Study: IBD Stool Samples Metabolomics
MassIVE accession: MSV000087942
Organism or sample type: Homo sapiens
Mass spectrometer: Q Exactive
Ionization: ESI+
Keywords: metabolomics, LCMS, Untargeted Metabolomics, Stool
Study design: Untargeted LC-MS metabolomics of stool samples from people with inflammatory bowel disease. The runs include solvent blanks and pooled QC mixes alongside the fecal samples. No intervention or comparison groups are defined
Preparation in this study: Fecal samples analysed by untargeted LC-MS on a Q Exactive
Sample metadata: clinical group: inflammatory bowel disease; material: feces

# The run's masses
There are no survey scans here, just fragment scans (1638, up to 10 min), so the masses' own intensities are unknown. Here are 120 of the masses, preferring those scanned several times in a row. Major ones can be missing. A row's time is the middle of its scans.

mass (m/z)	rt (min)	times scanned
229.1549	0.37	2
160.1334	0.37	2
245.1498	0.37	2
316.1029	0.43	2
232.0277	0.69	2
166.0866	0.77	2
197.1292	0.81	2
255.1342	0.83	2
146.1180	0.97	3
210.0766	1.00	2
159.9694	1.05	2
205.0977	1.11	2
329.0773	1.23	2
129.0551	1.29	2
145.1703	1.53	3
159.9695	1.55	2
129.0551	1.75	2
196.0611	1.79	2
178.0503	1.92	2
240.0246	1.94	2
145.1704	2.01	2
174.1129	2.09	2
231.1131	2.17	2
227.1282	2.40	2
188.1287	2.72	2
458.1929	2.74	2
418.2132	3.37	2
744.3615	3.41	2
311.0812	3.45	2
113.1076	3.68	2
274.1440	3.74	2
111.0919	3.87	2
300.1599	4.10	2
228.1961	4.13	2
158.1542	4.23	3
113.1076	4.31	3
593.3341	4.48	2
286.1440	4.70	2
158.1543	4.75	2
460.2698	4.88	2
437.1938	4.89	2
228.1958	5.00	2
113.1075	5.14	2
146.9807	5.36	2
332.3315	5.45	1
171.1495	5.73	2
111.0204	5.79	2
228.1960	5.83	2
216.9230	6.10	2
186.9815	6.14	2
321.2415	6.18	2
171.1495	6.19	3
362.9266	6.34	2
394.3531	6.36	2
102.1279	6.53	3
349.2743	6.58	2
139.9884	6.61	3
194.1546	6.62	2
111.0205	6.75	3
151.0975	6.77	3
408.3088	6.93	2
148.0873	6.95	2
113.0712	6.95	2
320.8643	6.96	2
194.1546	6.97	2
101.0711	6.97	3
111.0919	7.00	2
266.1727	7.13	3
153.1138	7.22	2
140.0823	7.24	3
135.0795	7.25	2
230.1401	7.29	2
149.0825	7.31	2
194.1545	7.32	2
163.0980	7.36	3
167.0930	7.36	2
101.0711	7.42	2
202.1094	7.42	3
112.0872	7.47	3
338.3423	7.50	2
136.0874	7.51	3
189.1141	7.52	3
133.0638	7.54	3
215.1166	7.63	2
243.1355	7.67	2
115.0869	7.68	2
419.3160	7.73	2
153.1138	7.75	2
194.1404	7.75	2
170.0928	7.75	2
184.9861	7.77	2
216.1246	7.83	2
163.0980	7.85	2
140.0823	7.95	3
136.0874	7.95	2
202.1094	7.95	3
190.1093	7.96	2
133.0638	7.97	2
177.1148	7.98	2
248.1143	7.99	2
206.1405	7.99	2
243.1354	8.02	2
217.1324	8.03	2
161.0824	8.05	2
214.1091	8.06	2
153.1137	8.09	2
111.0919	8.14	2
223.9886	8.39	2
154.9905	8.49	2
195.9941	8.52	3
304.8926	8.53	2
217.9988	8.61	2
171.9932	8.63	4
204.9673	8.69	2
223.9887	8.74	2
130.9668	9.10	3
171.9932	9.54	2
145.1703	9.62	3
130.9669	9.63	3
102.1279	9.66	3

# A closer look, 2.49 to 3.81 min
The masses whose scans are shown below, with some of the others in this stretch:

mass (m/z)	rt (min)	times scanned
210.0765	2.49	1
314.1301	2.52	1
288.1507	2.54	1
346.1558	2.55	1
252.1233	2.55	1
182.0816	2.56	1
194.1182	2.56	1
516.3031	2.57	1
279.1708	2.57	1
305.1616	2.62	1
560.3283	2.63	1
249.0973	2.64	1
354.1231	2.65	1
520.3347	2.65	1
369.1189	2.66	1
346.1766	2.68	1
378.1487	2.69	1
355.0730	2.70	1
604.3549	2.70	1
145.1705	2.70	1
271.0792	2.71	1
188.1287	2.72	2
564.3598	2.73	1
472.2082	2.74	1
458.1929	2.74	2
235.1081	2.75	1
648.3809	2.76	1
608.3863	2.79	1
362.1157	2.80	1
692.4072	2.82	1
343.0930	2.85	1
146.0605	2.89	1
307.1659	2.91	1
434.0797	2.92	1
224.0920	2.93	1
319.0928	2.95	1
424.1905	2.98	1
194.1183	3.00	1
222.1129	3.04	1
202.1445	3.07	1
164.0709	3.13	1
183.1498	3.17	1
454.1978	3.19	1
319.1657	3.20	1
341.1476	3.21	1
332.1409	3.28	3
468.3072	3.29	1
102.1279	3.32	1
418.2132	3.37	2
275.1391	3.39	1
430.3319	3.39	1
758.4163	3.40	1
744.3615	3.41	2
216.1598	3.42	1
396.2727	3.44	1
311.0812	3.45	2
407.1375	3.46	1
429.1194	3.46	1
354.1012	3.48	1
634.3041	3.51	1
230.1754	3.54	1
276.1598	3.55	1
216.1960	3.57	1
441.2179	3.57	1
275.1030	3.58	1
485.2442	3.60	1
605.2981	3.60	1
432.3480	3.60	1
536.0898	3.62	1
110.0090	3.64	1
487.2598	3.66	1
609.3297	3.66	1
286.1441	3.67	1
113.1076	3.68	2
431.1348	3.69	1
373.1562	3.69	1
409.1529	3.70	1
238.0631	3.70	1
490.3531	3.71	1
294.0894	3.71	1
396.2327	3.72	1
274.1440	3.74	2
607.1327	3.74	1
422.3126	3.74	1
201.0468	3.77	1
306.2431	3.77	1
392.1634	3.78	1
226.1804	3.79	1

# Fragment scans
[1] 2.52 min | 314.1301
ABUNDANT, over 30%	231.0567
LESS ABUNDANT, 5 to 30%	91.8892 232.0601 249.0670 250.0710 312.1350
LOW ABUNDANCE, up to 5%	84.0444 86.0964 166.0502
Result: Tentative composition C17H17FN3O2+. Another ion of the same compound would help confirm this. Confidence 0.60.
Peak assignments: m/z 231.0567 C12H8FN2O2+

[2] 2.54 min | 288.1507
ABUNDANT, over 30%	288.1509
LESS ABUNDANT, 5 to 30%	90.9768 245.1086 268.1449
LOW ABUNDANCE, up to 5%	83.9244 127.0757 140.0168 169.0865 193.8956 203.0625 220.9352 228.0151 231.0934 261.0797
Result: Ion formula C16H19FN3O+; adduct and structure open. A better scan would help confirm this.

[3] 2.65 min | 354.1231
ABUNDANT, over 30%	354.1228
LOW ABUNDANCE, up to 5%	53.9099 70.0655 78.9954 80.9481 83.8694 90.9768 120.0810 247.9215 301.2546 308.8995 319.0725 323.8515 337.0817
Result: Ion formula C17H18FN3NaO3+; adduct and structure open. Another ion of the same compound would help confirm this.

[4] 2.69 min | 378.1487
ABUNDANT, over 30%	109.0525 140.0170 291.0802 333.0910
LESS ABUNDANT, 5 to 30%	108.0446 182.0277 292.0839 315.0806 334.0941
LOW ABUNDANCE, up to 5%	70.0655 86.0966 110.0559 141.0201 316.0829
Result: Neutral losses: C2H7N to 333.0910. Tentative formulas, best first: C18H24N3O4S+ 0.77. Top candidate: [M+H]+ of C18H23N3O4S. Assuming C18H24N3O4S+: fragments: 333.0910 C16H17N2O4S+, 315.0806 C16H15N2O3S+, 291.0802 C14H15N2O3S+, 182.0277 C8H8NO2S+, 140.0170 C6H6NOS+, 108.0446 C6H6NO+, 86.0966 C5H12N+. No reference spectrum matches.

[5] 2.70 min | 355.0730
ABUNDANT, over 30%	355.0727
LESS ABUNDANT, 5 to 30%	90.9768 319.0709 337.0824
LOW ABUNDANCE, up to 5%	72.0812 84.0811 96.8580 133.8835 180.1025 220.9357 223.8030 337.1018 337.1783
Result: Ion formula C16H16N2NaO4S+; adduct and structure open. Another ion of the same compound would help confirm this.

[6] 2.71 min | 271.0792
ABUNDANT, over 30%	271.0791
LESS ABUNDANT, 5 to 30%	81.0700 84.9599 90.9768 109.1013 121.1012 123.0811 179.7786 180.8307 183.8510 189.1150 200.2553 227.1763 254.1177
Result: Ion formula C10H16NaO7+; adduct and structure open. A better scan would help confirm this.

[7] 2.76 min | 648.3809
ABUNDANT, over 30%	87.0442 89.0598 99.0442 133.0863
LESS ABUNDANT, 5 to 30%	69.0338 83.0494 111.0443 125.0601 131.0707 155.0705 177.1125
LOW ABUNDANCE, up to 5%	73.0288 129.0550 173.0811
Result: Likely formula C28H54O15 ([M+NH4]+, ion C28H58NO15+). Confidence 0.95.
Peak assignments: m/z 177.1125 C8H17O4+; m/z 173.0811 C8H13O4+; m/z 155.0705 C8H11O3+; m/z 133.0863 C6H13O3+; m/z 131.0707 C6H11O3+; m/z 129.0550 C6H9O3+; m/z 125.0601 C7H9O2+; m/z 111.0443 C6H7O2+; m/z 99.0442 C5H7O2+; m/z 89.0598 C4H9O2+; m/z 87.0442 C4H7O2+; m/z 83.0494 C5H7O+; m/z 73.0288 C3H5O2+; m/z 69.0338 C4H5O+
Ranked candidates for C28H54O15 [M+NH4]+: 0.14 OCCOCCOCCOCCOCCOCCOC1COC2C(OCCOCCOCCOCCOCCO)COC12 (in silico); 0.86 not listed

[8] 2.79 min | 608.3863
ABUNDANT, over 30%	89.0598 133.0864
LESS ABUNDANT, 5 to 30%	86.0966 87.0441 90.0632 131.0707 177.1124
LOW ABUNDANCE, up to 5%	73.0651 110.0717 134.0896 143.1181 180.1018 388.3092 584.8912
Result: Ion formula C26H58NO14+; adduct and structure open. Confidence 0.99. Likely class: Organooxygen compounds.
Peak assignments: m/z 177.1124 C8H17O4+; m/z 133.0864 C6H13O3+; m/z 131.0707 C6H11O3+; m/z 89.0598 C4H9O2+; m/z 87.0441 C4H7O2+

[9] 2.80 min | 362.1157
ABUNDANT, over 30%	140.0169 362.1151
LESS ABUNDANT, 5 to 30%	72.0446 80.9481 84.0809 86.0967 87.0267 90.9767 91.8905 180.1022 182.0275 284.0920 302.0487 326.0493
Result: Fragments with one fitting formula: 86.0967 C5H12N+, 84.0809 C5H10N+, 72.0446 C3H6NO+. Commonly read as 86.0967 (leucine or isoleucine immonium), 84.0809 (lysine or pipecolate immonium), though other structures fit. Formula: undetermined. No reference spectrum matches.

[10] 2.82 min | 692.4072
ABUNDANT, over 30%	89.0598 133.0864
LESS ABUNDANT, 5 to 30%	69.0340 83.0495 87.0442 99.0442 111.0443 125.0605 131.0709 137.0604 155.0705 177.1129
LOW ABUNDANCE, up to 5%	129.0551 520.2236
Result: Likely formula C30H58O16 ([M+NH4]+, ion C30H62NO16+). Confidence 0.94.
Peak assignments: m/z 177.1129 C8H17O4+; m/z 155.0705 C8H11O3+; m/z 137.0604 C8H9O2+; m/z 133.0864 C6H13O3+; m/z 131.0709 C6H11O3+; m/z 125.0605 C7H9O2+; m/z 111.0443 C6H7O2+; m/z 99.0442 C5H7O2+; m/z 89.0598 C4H9O2+; m/z 87.0442 C4H7O2+; m/z 83.0495 C5H7O+; m/z 69.0340 C4H5O+

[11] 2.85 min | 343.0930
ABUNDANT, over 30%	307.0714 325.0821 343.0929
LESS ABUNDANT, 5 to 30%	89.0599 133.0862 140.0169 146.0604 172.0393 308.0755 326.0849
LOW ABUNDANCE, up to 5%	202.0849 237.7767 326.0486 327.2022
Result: Ion formula C17H15N2O6+; adduct and structure open. Confidence 0.95.
Peak assignments: m/z 343.0929 precursor; m/z 325.0821 C17H13N2O5+; m/z 307.0714 C17H11N2O4+; m/z 172.0393 C10H6NO2+; m/z 146.0604 C9H8NO+

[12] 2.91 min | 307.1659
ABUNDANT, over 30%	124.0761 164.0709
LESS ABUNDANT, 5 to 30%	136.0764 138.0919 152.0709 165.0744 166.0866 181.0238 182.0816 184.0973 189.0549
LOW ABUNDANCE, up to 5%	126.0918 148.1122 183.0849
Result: Tentative composition C16H23N2O4+. A better scan would help confirm this. Confidence 0.76.
Peak assignments: m/z 189.0549 C11H9O3+; m/z 184.0973 C9H14NO3+; m/z 182.0816 C9H12NO3+; m/z 166.0866 C9H12NO2+; m/z 164.0709 C9H10NO2+; m/z 152.0709 C8H10NO2+; m/z 148.1122 C10H14N+; m/z 138.0919 C8H12NO+; m/z 136.0764 C8H10NO+; m/z 126.0918 C7H12NO+; m/z 124.0761 C7H10NO+

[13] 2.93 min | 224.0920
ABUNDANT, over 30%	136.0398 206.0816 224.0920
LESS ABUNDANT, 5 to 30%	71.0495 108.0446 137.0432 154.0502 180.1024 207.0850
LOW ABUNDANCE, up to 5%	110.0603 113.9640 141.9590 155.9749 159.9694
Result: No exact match. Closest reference: N-Acetyl Mesalazine, CC(=O)Nc1ccc(O)c(C(=O)O)c1 ([M+H]+ 196.0604), shifted by +28.0313 (+C2H4). (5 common, 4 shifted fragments) So [M+H]+ of C11H13NO4.
Peak assignments: m/z 224.0920 precursor; m/z 206.0816 C11H12NO3+; m/z 180.1024 C10H14NO2+; m/z 154.0502 C7H8NO3+; m/z 136.0398 C7H6NO2+; m/z 108.0446 C6H6NO+

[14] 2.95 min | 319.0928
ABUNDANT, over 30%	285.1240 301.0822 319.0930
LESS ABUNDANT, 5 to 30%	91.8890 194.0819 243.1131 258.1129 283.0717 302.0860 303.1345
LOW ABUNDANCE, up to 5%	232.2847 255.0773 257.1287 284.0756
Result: Ion formula C15H15N2O6+; adduct and structure open. A better scan would help confirm this.

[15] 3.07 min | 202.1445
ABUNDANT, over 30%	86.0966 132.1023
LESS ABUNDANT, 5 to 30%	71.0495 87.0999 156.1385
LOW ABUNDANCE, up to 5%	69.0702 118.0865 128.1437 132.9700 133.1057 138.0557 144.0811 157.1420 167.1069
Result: Likely formula C10H19NO3 ([M+H]+, ion C10H20NO3+). Confidence 0.99. Likely class: Carboxylic acids and derivatives.
Peak assignments: m/z 156.1385 C9H18NO+; m/z 132.1023 C6H14NO2+; m/z 86.0966 C5H12N+; m/z 71.0495 C4H7O+

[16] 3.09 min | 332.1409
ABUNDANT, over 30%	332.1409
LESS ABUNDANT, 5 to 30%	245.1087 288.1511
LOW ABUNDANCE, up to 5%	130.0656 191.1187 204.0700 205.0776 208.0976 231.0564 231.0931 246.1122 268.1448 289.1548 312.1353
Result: Likely formula C17H18FN3O3 ([M+H]+, ion C17H19FN3O3+). Confidence 0.96. Likely class: Quinolines and derivatives.
Peak assignments: m/z 332.1409 precursor; m/z 312.1353 C17H18N3O3+; m/z 288.1511 C16H19FN3O+; m/z 268.1448 C16H18N3O+; m/z 231.0564 C12H8FN2O2+; m/z 208.0976 C11H14NO3+; m/z 205.0776 C11H10FN2O+

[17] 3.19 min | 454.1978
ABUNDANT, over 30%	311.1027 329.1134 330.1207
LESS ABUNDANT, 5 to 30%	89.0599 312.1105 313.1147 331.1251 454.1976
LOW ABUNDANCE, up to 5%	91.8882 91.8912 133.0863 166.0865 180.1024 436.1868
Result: Tentative composition C24H28N3O6+. Another ion of the same compound would help confirm this. Confidence 0.60.
Peak assignments: m/z 454.1976 precursor; m/z 330.1207 C17H18N2O5+•; m/z 329.1134 C17H17N2O5+; m/z 312.1105 C17H16N2O4+•; m/z 311.1027 C17H15N2O4+; m/z 166.0865 C9H12NO2+

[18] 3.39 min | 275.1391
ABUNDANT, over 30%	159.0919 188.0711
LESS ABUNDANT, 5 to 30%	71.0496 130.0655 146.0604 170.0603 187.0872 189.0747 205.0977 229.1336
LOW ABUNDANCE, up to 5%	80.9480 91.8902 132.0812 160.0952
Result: Likely formula C15H18N2O3 ([M+H]+, ion C15H19N2O3+). Confidence 0.99. Likely class: Carboxylic acids and derivatives.
Peak assignments: m/z 229.1336 C14H17N2O+; m/z 205.0977 C11H13N2O2+; m/z 188.0711 C11H10NO2+; m/z 187.0872 C11H11N2O+; m/z 170.0603 C11H8NO+; m/z 159.0919 C10H11N2+; m/z 146.0604 C9H8NO+; m/z 132.0812 C9H10N+; m/z 130.0655 C9H8N+; m/z 71.0496 C4H7O+
Ranked candidates for C15H18N2O3 [M+H]+: 0.07 3-(1H-indol-3-yl)-2-(2-methylpropanamido)propanoic acid, CC(C)C(=O)NC(Cc1c[nH]c2ccccc12)C(=O)O; 0.05 C4:0 N-Acyl Tryptophan, CCCC(=O)NC(Cc1c[nH]c2ccccc12)C(=O)O (in silico); 0.88 not listed

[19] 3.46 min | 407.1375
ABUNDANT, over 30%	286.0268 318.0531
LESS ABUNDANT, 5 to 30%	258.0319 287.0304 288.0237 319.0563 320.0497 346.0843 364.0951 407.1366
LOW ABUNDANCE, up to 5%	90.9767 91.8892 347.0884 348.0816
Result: C20H23ClN2O5, seen as [M+H]+; assigned to Amlodipine metabolite M9, CCOC(=O)c1c(COCCN)nc(C)c(C(=O)OC)c1-c1ccccc1Cl. Some main peaks are unassigned, so the spectrum may be mixed.

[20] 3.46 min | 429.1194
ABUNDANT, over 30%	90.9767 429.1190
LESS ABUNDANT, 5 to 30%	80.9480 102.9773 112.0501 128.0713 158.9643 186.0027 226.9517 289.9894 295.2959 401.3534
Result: Elutes with scan 19, and together they fit one molecule, C20H23ClN2O5, as [M+H]+ there and [M+Na]+ here. The ion is then C20H23ClN2NaO5+.

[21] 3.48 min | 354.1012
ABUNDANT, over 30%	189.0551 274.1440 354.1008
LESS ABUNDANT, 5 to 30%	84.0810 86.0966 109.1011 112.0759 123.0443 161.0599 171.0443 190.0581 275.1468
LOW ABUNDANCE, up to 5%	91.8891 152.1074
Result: Likely formula C16H19NO6S ([M+H]+, ion C16H20NO6S+). Confidence 0.96.
Peak assignments: m/z 354.1008 precursor; m/z 274.1440 C16H20NO3+; m/z 189.0551 C11H9O3+; m/z 171.0443 C11H7O2+; m/z 161.0599 C10H9O2+; m/z 152.1074 C9H14NO+; m/z 123.0443 C7H7O2+; m/z 112.0759 C6H10NO+; m/z 109.1011 C8H13+; m/z 86.0966 C5H12N+; m/z 84.0810 C5H10N+
Ranked candidates for C16H19NO6S [M+H]+: 0.08 O=C(C=CC=Cc1ccc(O)c(OS(=O)(=O)O)c1)N1CCCCC1 (in silico); 0.07 O=C(C=CC=Cc1ccc(OS(=O)(=O)O)c(O)c1)N1CCCCC1 (in silico); 0.85 not listed

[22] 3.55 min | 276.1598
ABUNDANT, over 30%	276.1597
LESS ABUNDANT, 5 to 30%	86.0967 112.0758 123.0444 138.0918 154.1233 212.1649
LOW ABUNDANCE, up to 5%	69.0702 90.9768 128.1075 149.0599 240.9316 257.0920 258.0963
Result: Likely formula C16H21NO3 ([M+H]+, ion C16H22NO3+). Confidence 0.95.
Peak assignments: m/z 276.1597 precursor; m/z 154.1233 C9H16NO+; m/z 149.0599 C9H9O2+; m/z 138.0918 C8H12NO+; m/z 128.1075 C7H14NO+; m/z 123.0444 C7H7O2+; m/z 112.0758 C6H10NO+; m/z 86.0967 C5H12N+; m/z 69.0702 C5H9+
Ranked candidates for C16H21NO3 [M+H]+: 0.21 O=C(C=CCCc1ccc(O)c(O)c1)N1CCCCC1 (in silico); 0.79 not listed

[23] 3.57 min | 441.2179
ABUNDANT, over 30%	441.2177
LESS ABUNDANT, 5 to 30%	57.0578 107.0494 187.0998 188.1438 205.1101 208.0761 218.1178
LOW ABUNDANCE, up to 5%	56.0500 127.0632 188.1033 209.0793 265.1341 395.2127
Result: Likely formula C28H28N2O3 ([M+H]+, ion C28H29N2O3+). Confidence 0.84.
Peak assignments: m/z 441.2177 precursor; m/z 395.2127 C27H27N2O+; m/z 265.1341 C17H17N2O+; m/z 218.1178 C13H16NO2+; m/z 208.0761 C14H10NO+; m/z 205.1101 C12H15NO2+•; m/z 188.1438 C13H18N+; m/z 187.0998 C12H13NO+•; m/z 107.0494 C7H7O+; m/z 56.0500 C3H6N+

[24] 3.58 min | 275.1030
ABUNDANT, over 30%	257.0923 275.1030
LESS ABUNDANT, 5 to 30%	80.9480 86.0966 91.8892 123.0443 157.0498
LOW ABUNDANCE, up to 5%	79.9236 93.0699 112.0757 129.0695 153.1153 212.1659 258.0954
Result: Tentative composition C14H15N2O4+. Confidence 0.55.
Peak assignments: m/z 275.1030 precursor; m/z 257.0923 C14H13N2O3+; m/z 157.0498 C7H9O4+; m/z 129.0695 C10H9+; m/z 123.0443 C7H7O2+; m/z 112.0757 C6H10NO+; m/z 93.0699 C7H9+

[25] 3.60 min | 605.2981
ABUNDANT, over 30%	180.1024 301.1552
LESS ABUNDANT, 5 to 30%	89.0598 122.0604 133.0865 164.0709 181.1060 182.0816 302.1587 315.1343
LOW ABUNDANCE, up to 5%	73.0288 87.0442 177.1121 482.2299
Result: Likely formula C33H40N4O7 ([M+H]+, ion C33H41N4O7+). Confidence 0.92.
Peak assignments: m/z 482.2299 C26H32N3O6+; m/z 315.1343 C17H19N2O4+; m/z 301.1552 C17H21N2O3+; m/z 182.0816 C9H12NO3+; m/z 180.1024 C10H14NO2+; m/z 164.0709 C9H10NO2+; m/z 122.0604 C7H8NO+; m/z 73.0288 C3H5O2+

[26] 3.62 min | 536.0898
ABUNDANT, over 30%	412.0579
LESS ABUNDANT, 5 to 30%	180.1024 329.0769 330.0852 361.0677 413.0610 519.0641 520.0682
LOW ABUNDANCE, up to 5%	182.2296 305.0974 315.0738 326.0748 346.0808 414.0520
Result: Neutral losses: NH3 to 519.0641. Formula: undetermined. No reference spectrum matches.

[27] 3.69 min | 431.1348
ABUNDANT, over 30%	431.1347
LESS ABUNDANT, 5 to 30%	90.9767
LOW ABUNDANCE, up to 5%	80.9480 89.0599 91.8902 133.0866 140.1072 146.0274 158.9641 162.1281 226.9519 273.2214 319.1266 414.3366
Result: Ion formula C20H25ClN2NaO5+; adduct and structure open. Another ion of the same compound would help confirm this.

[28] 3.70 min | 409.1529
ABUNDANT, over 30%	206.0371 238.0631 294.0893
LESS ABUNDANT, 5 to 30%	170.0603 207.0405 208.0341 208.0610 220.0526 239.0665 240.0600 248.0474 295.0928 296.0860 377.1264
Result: C20H25ClN2O5, seen as [M+H]+; assigned to amlodipine, CCOC(=O)C1=C(COCCN)NC(C)=C(C(=O)OC)C1c1ccccc1Cl. Confidence 0.99.
Peak assignments: m/z 377.1264 C19H22ClN2O4+; m/z 294.0893 C15H17ClNO3+; m/z 248.0474 C13H11ClNO2+; m/z 238.0631 C12H13ClNO2+; m/z 220.0526 C12H11ClNO+; m/z 208.0610 C10H10NO4+; m/z 206.0371 C11H9ClNO+; m/z 170.0603 C11H8NO+
Ranked candidates for C20H25ClN2O5 [M+H]+: 0.99 amlodipine, CCOC(=O)C1=C(COCCN)NC(C)=C(C(=O)OC)C1c1ccccc1Cl; 0.01 not listed

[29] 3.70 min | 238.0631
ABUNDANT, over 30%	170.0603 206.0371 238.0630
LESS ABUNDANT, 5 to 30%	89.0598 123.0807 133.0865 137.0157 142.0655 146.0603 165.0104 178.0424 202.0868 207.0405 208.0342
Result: Likely formula C12H12ClNO2 ([M+H]+, ion C12H13ClNO2+). Confidence 0.91.
Peak assignments: m/z 238.0630 precursor; m/z 206.0371 C11H9ClNO+; m/z 202.0868 C12H12NO2+; m/z 178.0424 C10H9ClN+; m/z 170.0603 C11H8NO+; m/z 165.0104 C9H6ClO+; m/z 146.0603 C9H8NO+; m/z 142.0655 C10H8N+; m/z 137.0157 C8H6Cl+; m/z 123.0807 C8H11O+

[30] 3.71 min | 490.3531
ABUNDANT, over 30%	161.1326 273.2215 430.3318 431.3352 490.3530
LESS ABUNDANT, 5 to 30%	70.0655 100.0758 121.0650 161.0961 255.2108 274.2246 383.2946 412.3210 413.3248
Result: Ion formula C29H48NO5+; adduct and structure open. Confidence 1.00. Likely class: Steroids and steroid derivatives.
Peak assignments: m/z 490.3530 precursor; m/z 430.3318 C27H44NO3+; m/z 412.3210 C27H42NO2+; m/z 383.2946 C26H39O2+; m/z 273.2215 C19H29O+; m/z 255.2108 C19H27+; m/z 161.1326 C12H17+; m/z 161.0961 C11H13O+; m/z 121.0650 C8H9O+; m/z 100.0758 C5H10NO+; m/z 70.0655 C4H8N+

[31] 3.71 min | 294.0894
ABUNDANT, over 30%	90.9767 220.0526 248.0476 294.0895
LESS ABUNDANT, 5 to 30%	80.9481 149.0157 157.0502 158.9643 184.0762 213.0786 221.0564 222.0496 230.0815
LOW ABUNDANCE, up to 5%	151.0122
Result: Likely formula C15H16ClNO3 ([M+H]+, ion C15H17ClNO3+). A better scan would help confirm this. Confidence 0.79.
Peak assignments: m/z 294.0895 precursor; m/z 248.0476 C13H11ClNO2+; m/z 230.0815 C13H12NO3+; m/z 220.0526 C12H11ClNO+; m/z 213.0786 C13H11NO2+•; m/z 184.0762 C12H10NO+; m/z 149.0157 C9H6Cl+

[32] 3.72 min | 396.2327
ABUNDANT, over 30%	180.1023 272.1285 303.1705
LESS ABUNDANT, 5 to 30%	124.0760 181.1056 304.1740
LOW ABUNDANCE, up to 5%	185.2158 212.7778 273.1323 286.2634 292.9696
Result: Fragments with one fitting formula: 124.0760 C7H10NO+. Tentative formulas, best first: C20H34N3O3S+ 0.10. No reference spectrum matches.

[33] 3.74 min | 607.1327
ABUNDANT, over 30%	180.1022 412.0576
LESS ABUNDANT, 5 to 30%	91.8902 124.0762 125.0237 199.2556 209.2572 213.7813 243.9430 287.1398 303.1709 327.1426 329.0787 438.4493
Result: Fragments with one fitting formula: 125.0237 C6H5O3+, 124.0762 C7H10NO+. Formula: undetermined. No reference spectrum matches.

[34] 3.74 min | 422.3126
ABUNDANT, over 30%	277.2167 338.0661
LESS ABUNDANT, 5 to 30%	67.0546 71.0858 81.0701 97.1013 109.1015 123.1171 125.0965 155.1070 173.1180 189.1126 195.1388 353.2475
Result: Ion formula C21H44NO7+; adduct and structure open. Confidence 0.93. Likely class: Fatty Acyls. A better scan would help confirm this.
Peak assignments: m/z 277.2167 C18H29O2+; m/z 195.1388 C12H19O2+; m/z 189.1126 C9H17O4+; m/z 173.1180 C9H17O3+; m/z 155.1070 C9H15O2+; m/z 125.0965 C8H13O+; m/z 123.1171 C9H15+; m/z 109.1015 C8H13+; m/z 97.1013 C7H13+; m/z 81.0701 C6H9+; m/z 71.0858 C5H11+; m/z 67.0546 C5H7+

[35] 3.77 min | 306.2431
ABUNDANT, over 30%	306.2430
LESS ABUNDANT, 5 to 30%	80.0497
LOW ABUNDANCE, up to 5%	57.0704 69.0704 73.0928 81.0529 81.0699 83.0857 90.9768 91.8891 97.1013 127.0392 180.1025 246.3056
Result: Ion formula C19H32NO2+; adduct and structure open. Confidence 1.00.
Peak assignments: m/z 306.2430 precursor; m/z 180.1025 C10H14NO2+; m/z 97.1013 C7H13+; m/z 80.0497 C5H6N+; m/z 69.0704 C5H9+; m/z 57.0704 C4H9+

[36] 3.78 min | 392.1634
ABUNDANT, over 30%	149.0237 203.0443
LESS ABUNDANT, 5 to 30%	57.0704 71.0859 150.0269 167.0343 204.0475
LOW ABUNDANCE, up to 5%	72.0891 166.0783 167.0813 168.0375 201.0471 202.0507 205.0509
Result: Fragments with one fitting formula: 71.0859 C5H11+, 57.0704 C4H9+. Formula: undetermined. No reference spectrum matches.

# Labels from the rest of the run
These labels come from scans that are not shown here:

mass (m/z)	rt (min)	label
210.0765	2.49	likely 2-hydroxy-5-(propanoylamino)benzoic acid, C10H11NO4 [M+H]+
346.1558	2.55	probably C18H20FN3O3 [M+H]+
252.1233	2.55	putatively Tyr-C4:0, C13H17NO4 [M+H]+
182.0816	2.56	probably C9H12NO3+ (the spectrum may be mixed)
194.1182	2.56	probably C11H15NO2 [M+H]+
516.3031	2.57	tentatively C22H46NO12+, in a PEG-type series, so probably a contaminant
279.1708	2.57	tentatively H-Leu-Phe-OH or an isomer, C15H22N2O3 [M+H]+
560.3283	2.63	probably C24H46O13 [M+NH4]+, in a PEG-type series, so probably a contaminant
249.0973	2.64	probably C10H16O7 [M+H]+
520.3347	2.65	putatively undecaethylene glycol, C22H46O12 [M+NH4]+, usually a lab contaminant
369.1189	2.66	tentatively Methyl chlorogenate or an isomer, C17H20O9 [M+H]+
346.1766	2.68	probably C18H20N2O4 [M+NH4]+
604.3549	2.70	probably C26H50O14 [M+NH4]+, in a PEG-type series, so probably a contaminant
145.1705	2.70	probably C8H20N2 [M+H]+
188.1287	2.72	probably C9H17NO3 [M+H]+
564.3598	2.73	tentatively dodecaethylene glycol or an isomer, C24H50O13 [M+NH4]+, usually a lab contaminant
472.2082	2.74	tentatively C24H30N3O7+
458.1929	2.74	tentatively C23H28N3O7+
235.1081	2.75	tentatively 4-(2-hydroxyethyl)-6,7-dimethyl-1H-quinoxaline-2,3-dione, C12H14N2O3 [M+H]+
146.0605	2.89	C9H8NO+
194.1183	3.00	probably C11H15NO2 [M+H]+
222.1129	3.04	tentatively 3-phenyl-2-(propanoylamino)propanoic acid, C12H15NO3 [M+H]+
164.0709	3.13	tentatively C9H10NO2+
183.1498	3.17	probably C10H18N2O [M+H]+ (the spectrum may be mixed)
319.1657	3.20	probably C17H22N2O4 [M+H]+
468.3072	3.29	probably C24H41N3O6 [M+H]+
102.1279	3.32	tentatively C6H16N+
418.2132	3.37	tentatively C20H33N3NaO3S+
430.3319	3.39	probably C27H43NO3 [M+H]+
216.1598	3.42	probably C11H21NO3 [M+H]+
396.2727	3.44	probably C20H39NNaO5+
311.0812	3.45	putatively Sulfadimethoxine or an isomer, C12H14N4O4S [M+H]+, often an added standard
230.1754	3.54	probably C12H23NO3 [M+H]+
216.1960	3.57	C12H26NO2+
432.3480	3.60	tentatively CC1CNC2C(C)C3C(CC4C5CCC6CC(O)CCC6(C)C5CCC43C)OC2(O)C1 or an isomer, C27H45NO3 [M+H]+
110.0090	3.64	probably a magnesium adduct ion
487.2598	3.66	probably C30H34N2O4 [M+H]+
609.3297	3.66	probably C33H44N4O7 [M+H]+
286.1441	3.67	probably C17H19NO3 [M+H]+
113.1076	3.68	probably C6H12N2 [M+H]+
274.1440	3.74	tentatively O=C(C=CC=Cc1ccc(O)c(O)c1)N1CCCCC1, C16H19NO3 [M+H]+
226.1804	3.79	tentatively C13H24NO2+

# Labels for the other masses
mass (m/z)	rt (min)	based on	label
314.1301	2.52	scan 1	tentatively C17H17FN3O2+
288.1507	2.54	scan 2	probably C16H19FN3O+
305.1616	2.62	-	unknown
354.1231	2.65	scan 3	probably C17H18FN3NaO3+
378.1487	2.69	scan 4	unknown
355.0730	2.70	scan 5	probably C16H16N2NaO4S+
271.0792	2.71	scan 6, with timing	probably [M+Na]+ of the molecule that gives 249.0973 (C10H16O7)
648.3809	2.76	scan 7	probably C28H54O15 [M+NH4]+, in a PEG-type series, so probably a contaminant
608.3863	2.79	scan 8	C26H58NO14+
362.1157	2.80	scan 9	unknown
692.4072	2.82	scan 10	probably C30H58O16 [M+NH4]+, in a PEG-type series, so probably a contaminant
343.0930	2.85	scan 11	C17H15N2O6+
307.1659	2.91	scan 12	tentatively C16H23N2O4+
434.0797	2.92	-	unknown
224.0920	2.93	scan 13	probably C11H13NO4 [M+H]+
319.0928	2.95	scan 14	probably C15H15N2O6+
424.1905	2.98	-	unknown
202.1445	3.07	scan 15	probably C10H19NO3 [M+H]+
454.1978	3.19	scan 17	tentatively C24H28N3O6+
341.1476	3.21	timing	probably [M+Na]+ of the molecule that gives 319.1657 (C17H22N2O4)
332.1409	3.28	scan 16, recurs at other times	probably C17H18FN3O3 [M+H]+ (perhaps background, or a peak's tail)
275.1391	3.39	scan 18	probably C15H18N2O3 [M+H]+
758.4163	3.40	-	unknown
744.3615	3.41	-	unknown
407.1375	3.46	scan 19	likely Amlodipine metabolite M9, C20H23ClN2O5 [M+H]+ (the spectrum may be mixed)
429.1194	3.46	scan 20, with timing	probably [M+Na]+ of the molecule that gives 407.1375 (likely Amlodipine metabolite M9)
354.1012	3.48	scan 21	probably C16H19NO6S [M+H]+
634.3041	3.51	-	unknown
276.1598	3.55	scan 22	probably C16H21NO3 [M+H]+
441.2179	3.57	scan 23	probably C28H28N2O3 [M+H]+
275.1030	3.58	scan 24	tentatively C14H15N2O4+
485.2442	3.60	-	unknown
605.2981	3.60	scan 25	probably C33H40N4O7 [M+H]+
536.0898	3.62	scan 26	unknown
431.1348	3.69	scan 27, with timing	probably [M+Na]+ of the molecule that gives 409.1529 (amlodipine)
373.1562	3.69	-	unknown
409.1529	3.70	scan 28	amlodipine, C20H25ClN2O5 [M+H]+
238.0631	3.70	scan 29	probably C12H12ClNO2 [M+H]+
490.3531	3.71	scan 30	C29H48NO5+
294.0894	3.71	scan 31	probably C15H16ClNO3 [M+H]+
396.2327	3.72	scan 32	unknown
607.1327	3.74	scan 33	unknown
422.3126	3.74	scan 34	probably C21H44NO7+
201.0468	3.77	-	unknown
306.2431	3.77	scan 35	C19H32NO2+
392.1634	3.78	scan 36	unknown

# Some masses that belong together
- At 2.64 min, 2 masses probably come from one molecule, C10H16O7: 249.0973 [M+H]+ and 271.0792 [M+Na]+.
- At 3.20 min, 2 masses probably come from one molecule, C17H22N2O4: 319.1657 [M+H]+ and 341.1476 [M+Na]+.
- At 3.46 min, 2 masses probably come from one molecule, likely Amlodipine metabolite M9 (C20H23ClN2O5): 407.1375 [M+H]+ and 429.1194 [M+Na]+.
- At 3.70 min, 2 masses probably come from one molecule, amlodipine (C20H25ClN2O5): 409.1529 [M+H]+ and 431.1348 [M+Na]+.